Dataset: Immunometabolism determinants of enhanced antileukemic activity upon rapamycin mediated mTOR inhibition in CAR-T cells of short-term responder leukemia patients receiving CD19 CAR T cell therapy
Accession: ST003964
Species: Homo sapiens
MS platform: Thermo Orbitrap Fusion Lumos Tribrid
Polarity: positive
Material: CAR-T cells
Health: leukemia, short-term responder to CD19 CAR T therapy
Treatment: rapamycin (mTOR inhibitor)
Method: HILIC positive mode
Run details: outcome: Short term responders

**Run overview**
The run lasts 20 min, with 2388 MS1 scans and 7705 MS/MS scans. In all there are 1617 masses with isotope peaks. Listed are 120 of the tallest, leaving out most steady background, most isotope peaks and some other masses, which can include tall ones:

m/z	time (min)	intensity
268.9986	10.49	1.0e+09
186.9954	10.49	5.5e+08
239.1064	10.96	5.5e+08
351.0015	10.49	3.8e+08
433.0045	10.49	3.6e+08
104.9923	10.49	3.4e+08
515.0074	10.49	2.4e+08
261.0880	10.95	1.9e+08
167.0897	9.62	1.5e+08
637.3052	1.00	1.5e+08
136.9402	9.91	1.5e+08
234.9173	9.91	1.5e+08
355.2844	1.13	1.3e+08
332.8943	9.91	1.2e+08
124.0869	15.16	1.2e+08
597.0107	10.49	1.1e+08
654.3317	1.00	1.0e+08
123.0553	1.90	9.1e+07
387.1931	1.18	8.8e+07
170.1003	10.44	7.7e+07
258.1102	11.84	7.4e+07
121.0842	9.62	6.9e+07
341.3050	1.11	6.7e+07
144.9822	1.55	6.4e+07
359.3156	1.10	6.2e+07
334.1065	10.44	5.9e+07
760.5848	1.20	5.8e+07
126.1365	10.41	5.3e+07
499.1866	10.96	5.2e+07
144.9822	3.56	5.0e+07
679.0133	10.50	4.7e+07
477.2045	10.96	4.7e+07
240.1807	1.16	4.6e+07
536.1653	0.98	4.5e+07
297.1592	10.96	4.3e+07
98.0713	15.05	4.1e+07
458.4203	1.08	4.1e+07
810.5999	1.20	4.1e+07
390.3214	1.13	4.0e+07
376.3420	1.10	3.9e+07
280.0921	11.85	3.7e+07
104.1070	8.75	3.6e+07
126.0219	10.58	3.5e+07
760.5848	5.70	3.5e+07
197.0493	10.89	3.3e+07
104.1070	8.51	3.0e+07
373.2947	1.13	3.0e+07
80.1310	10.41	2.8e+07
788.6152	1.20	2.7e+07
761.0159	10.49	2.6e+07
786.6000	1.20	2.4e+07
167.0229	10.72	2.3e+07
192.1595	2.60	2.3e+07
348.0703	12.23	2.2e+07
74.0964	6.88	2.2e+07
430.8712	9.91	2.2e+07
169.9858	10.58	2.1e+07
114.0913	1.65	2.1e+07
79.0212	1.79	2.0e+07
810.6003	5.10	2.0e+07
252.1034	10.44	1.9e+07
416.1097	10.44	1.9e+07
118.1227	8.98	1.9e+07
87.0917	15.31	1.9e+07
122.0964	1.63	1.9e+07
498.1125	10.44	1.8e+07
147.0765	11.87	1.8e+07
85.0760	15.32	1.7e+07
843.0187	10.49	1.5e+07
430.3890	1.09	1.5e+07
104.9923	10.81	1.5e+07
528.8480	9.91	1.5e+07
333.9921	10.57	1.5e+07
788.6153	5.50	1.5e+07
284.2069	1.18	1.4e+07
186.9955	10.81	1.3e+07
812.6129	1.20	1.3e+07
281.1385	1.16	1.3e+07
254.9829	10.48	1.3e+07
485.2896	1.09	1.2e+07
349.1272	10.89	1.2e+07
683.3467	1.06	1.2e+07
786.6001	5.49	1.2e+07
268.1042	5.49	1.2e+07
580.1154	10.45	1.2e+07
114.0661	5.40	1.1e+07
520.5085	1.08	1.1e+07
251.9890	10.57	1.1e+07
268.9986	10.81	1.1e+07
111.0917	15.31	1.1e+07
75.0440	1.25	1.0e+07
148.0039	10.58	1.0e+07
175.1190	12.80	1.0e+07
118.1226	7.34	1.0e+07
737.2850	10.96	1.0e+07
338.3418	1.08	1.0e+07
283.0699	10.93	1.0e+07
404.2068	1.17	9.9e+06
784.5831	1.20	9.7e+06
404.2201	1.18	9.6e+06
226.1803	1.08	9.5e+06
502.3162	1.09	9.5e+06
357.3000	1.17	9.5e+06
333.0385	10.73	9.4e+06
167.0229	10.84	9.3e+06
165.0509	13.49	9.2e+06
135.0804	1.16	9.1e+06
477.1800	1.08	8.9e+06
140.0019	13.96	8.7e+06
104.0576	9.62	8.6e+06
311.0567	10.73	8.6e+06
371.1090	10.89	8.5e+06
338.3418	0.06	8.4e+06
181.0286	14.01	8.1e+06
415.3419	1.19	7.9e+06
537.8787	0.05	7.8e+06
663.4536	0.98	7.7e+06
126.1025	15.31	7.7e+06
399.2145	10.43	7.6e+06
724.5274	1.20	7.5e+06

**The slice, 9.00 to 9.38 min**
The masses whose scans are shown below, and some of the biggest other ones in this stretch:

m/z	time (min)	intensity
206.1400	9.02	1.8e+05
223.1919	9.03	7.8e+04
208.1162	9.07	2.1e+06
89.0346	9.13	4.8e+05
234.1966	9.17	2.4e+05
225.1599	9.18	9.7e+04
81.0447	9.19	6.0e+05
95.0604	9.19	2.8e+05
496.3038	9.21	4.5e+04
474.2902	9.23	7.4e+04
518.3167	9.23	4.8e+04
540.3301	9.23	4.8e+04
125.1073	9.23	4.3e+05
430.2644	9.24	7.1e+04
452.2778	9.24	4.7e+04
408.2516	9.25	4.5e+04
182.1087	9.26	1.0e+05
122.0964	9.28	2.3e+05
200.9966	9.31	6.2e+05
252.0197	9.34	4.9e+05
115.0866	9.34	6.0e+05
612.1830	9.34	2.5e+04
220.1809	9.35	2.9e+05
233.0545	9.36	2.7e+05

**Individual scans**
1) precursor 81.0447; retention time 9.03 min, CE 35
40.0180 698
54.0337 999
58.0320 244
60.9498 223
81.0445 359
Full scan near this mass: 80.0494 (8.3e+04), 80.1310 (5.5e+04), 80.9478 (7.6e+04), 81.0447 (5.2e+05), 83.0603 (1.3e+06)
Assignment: The ion is C4H5N2+.
Annotated peaks:
- 81.0445 C4H5N2+ (precursor)
- 54.0337 C3H4N+ loss of HCN
- 40.0180 C2H2N+ loss of C2H3N

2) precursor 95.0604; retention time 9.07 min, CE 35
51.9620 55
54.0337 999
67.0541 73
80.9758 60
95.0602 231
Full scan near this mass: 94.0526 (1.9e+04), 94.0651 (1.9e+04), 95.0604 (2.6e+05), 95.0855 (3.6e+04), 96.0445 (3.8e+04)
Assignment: The ion is C5H7N2+.
Annotated peaks:
- 95.0602 C5H7N2+ (precursor)
- 54.0337 C3H4N+ loss of C2H3N

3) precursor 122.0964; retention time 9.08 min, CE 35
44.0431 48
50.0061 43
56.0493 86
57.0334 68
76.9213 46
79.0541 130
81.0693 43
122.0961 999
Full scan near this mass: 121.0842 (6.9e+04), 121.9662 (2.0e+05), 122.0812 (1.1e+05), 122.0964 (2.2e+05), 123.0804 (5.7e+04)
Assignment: The ion is C8H12N+.
Annotated peaks:
- 122.0961 C8H12N+ (precursor)
- 81.0693 C6H9+ loss of C2H3N
- 79.0541 C6H7+ loss of C2H5N
- 56.0493 C3H6N+ loss of C5H6

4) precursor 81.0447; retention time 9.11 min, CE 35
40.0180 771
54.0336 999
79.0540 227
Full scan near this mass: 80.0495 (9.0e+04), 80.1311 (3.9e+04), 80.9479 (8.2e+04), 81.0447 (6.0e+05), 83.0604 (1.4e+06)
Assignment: The ion is C4H5N2+.
Annotated peaks:
- 54.0336 C3H4N+ loss of HCN
- 40.0180 C2H2N+ loss of C2H3N

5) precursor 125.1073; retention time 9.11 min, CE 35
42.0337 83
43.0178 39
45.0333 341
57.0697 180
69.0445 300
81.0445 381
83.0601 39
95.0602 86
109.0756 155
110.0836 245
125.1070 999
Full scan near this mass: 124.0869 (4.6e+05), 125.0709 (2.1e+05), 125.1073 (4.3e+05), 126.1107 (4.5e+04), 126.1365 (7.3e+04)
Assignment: The ion is C7H13N2+. Class: Azoles.
Annotated peaks:
- 125.1070 C7H13N2+ (precursor)
- 109.0756 C6H9N2+ loss of CH4
- 95.0602 C5H7N2+ loss of C2H6
- 83.0601 C4H7N2+ loss of C3H6
- 81.0445 C4H5N2+ loss of C3H8
- 69.0445 C3H5N2+ loss of C4H8
- 57.0697 C4H9+ loss of C3H4N2
- 42.0337 C2H4N+ loss of C5H9N

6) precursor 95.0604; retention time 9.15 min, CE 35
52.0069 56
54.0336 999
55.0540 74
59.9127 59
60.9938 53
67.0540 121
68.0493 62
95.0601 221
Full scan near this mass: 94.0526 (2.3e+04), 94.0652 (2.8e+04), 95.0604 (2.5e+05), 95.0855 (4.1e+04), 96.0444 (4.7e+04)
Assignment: The ion is C5H7N2+.
Annotated peaks:
- 95.0601 C5H7N2+ (precursor)
- 68.0493 C4H6N+ loss of HCN
- 55.0540 C4H7+ loss of CN2
- 54.0336 C3H4N+ loss of C2H3N

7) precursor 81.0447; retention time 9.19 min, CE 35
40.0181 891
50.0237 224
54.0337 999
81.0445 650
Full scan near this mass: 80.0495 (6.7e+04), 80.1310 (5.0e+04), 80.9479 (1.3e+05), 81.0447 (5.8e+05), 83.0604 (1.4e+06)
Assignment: The ion is C4H5N2+.
Annotated peaks:
- 81.0445 C4H5N2+ (precursor)
- 54.0337 C3H4N+ loss of HCN
- 40.0181 C2H2N+ loss of C2H3N

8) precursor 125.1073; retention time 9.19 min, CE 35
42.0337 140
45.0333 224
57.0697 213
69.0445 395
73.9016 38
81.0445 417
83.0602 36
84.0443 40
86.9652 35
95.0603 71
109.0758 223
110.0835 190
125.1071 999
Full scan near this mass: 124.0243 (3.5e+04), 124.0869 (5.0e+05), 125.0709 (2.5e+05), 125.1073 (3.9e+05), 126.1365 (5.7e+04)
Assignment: The ion is C7H13N2+. Class: Azoles.
Annotated peaks:
- 125.1071 C7H13N2+ (precursor)
- 109.0758 C6H9N2+ loss of CH4
- 95.0603 C5H7N2+ loss of C2H6
- 83.0602 C4H7N2+ loss of C3H6
- 81.0445 C4H5N2+ loss of C3H8
- 69.0445 C3H5N2+ loss of C4H8
- 57.0697 C4H9+ loss of C3H4N2
- 42.0337 C2H4N+ loss of C5H9N

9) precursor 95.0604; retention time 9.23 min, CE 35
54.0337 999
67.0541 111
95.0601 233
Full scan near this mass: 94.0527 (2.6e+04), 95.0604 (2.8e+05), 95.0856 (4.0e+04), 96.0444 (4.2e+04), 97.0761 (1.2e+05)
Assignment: The ion is C5H7N2+.
Annotated peaks:
- 95.0601 C5H7N2+ (precursor)
- 54.0337 C3H4N+ loss of C2H3N

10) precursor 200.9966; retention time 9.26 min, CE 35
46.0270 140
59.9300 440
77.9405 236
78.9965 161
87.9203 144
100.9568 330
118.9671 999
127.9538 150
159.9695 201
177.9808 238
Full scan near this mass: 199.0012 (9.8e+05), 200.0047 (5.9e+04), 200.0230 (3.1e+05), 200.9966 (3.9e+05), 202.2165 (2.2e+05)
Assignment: Likely inorganic or metal-containing ion.

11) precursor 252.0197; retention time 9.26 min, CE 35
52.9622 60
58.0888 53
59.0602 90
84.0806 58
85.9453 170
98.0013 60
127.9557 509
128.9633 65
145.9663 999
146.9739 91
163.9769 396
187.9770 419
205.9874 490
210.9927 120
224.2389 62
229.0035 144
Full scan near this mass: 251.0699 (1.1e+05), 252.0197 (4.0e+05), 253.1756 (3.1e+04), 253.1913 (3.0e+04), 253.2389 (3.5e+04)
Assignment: Likely inorganic or metal-containing ion.

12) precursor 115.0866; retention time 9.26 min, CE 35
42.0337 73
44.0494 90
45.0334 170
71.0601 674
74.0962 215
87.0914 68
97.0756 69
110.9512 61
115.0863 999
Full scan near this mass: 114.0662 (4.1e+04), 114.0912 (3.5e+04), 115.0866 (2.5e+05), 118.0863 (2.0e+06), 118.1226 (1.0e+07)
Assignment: [M+H]+ of C5H10N2O; best candidate, uncertain: 2-(4,5-dihydro-1H-imidazol-3-ium-3-yl)ethanol, OCC[N+]1=CNCC1.
Annotated peaks:
- 115.0863 C5H11N2O+ (precursor)
- 97.0756 C5H9N2+ loss of H2O
- 87.0914 C4H11N2+ loss of CO
- 71.0601 C3H7N2+ loss of C2H4O
- 45.0334 C2H5O+ loss of C3H6N2
- 44.0494 C2H6N+ loss of C3H5NO
- 42.0337 C2H4N+ loss of C3H7NO
Possible structures for C5H11N2O [M+H]+ (probability):
- 2-(4,5-dihydro-1H-imidazol-3-ium-3-yl)ethanol, OCC[N+]1=CNCC1 (50%)
- none of these (50%)

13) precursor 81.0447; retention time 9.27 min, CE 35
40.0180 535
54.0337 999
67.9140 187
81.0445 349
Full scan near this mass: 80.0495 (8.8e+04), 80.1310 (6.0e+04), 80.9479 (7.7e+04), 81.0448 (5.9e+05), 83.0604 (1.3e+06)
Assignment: The ion is C4H5N2+.
Annotated peaks:
- 81.0445 C4H5N2+ (precursor)
- 54.0337 C3H4N+ loss of HCN
- 40.0180 C2H2N+ loss of C2H3N

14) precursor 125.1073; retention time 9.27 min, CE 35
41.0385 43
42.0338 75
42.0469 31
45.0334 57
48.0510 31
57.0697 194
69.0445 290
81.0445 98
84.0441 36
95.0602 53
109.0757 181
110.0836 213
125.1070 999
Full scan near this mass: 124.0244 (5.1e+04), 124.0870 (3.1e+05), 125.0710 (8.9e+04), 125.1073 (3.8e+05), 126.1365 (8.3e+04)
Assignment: The ion is C7H13N2+. Class: Azoles.
Annotated peaks:
- 125.1070 C7H13N2+ (precursor)
- 109.0757 C6H9N2+ loss of CH4
- 95.0602 C5H7N2+ loss of C2H6
- 81.0445 C4H5N2+ loss of C3H8
- 69.0445 C3H5N2+ loss of C4H8
- 57.0697 C4H9+ loss of C3H4N2
- 42.0338 C2H4N+ loss of C5H9N
- 41.0385 C3H5+ loss of C4H8N2

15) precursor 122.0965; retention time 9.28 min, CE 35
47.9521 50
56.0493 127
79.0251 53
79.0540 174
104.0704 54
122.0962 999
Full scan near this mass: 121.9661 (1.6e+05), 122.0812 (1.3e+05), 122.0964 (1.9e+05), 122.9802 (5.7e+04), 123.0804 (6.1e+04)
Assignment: Ion C8H12N+, likely [M+H]+ of C8H11N; structure open. The spectrum may be mixed.
Annotated peaks:
- 122.0962 C8H12N+ (precursor)
- 79.0540 C6H7+ loss of C2H5N
- 56.0493 C3H6N+ loss of C5H6
Possible structures for C8H11N [M+H]+ (probability):
- 4,4a,7,7a-tetrahydro-1H-cyclopenta[c]pyridine, C1=CC2CC=NCC2C1 (8%)
- tricyclo[3.2.1.02,4]oct-6-en-3-amine, NC1C2C3C=CC(C3)C12 (5%)
- 1-azabicyclo[3.3.1]nona-3,5-diene, C1=CC2=CCCN(C1)C2 (5%)
- 2,6-Xylidine, Cc1cccc(C)c1N (5%)
- 2,3,3a,7a-tetrahydro-1H-indole, C1=CC2CCNC2C=C1 (4%)
- none of these (73%)

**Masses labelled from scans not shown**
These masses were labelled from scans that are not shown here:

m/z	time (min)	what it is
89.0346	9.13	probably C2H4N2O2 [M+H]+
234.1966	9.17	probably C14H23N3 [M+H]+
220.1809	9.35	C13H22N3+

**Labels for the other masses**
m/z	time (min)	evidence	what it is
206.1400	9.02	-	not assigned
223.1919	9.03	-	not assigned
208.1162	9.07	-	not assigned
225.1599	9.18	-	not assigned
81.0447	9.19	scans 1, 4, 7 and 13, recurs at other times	C4H5N2+ (perhaps background, or a peak's tail)
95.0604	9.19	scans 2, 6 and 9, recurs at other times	C5H7N2+ (perhaps background, or a peak's tail)
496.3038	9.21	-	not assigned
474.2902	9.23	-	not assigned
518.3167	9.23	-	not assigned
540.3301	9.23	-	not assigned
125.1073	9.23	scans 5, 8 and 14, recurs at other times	C7H13N2+ (perhaps background, or a peak's tail)
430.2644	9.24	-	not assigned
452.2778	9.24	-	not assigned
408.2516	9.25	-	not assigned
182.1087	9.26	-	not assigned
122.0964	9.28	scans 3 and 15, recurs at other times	probably C8H11N [M+H]+ (the spectrum may be mixed) (perhaps background, or a peak's tail)
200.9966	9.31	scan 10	probably an inorganic or metal-containing ion
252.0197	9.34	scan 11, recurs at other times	probably an inorganic or metal-containing ion (perhaps background, or a peak's tail)
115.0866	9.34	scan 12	tentatively 2-(4,5-dihydro-1H-imidazol-3-ium-3-yl)ethanol, C5H10N2O [M+H]+
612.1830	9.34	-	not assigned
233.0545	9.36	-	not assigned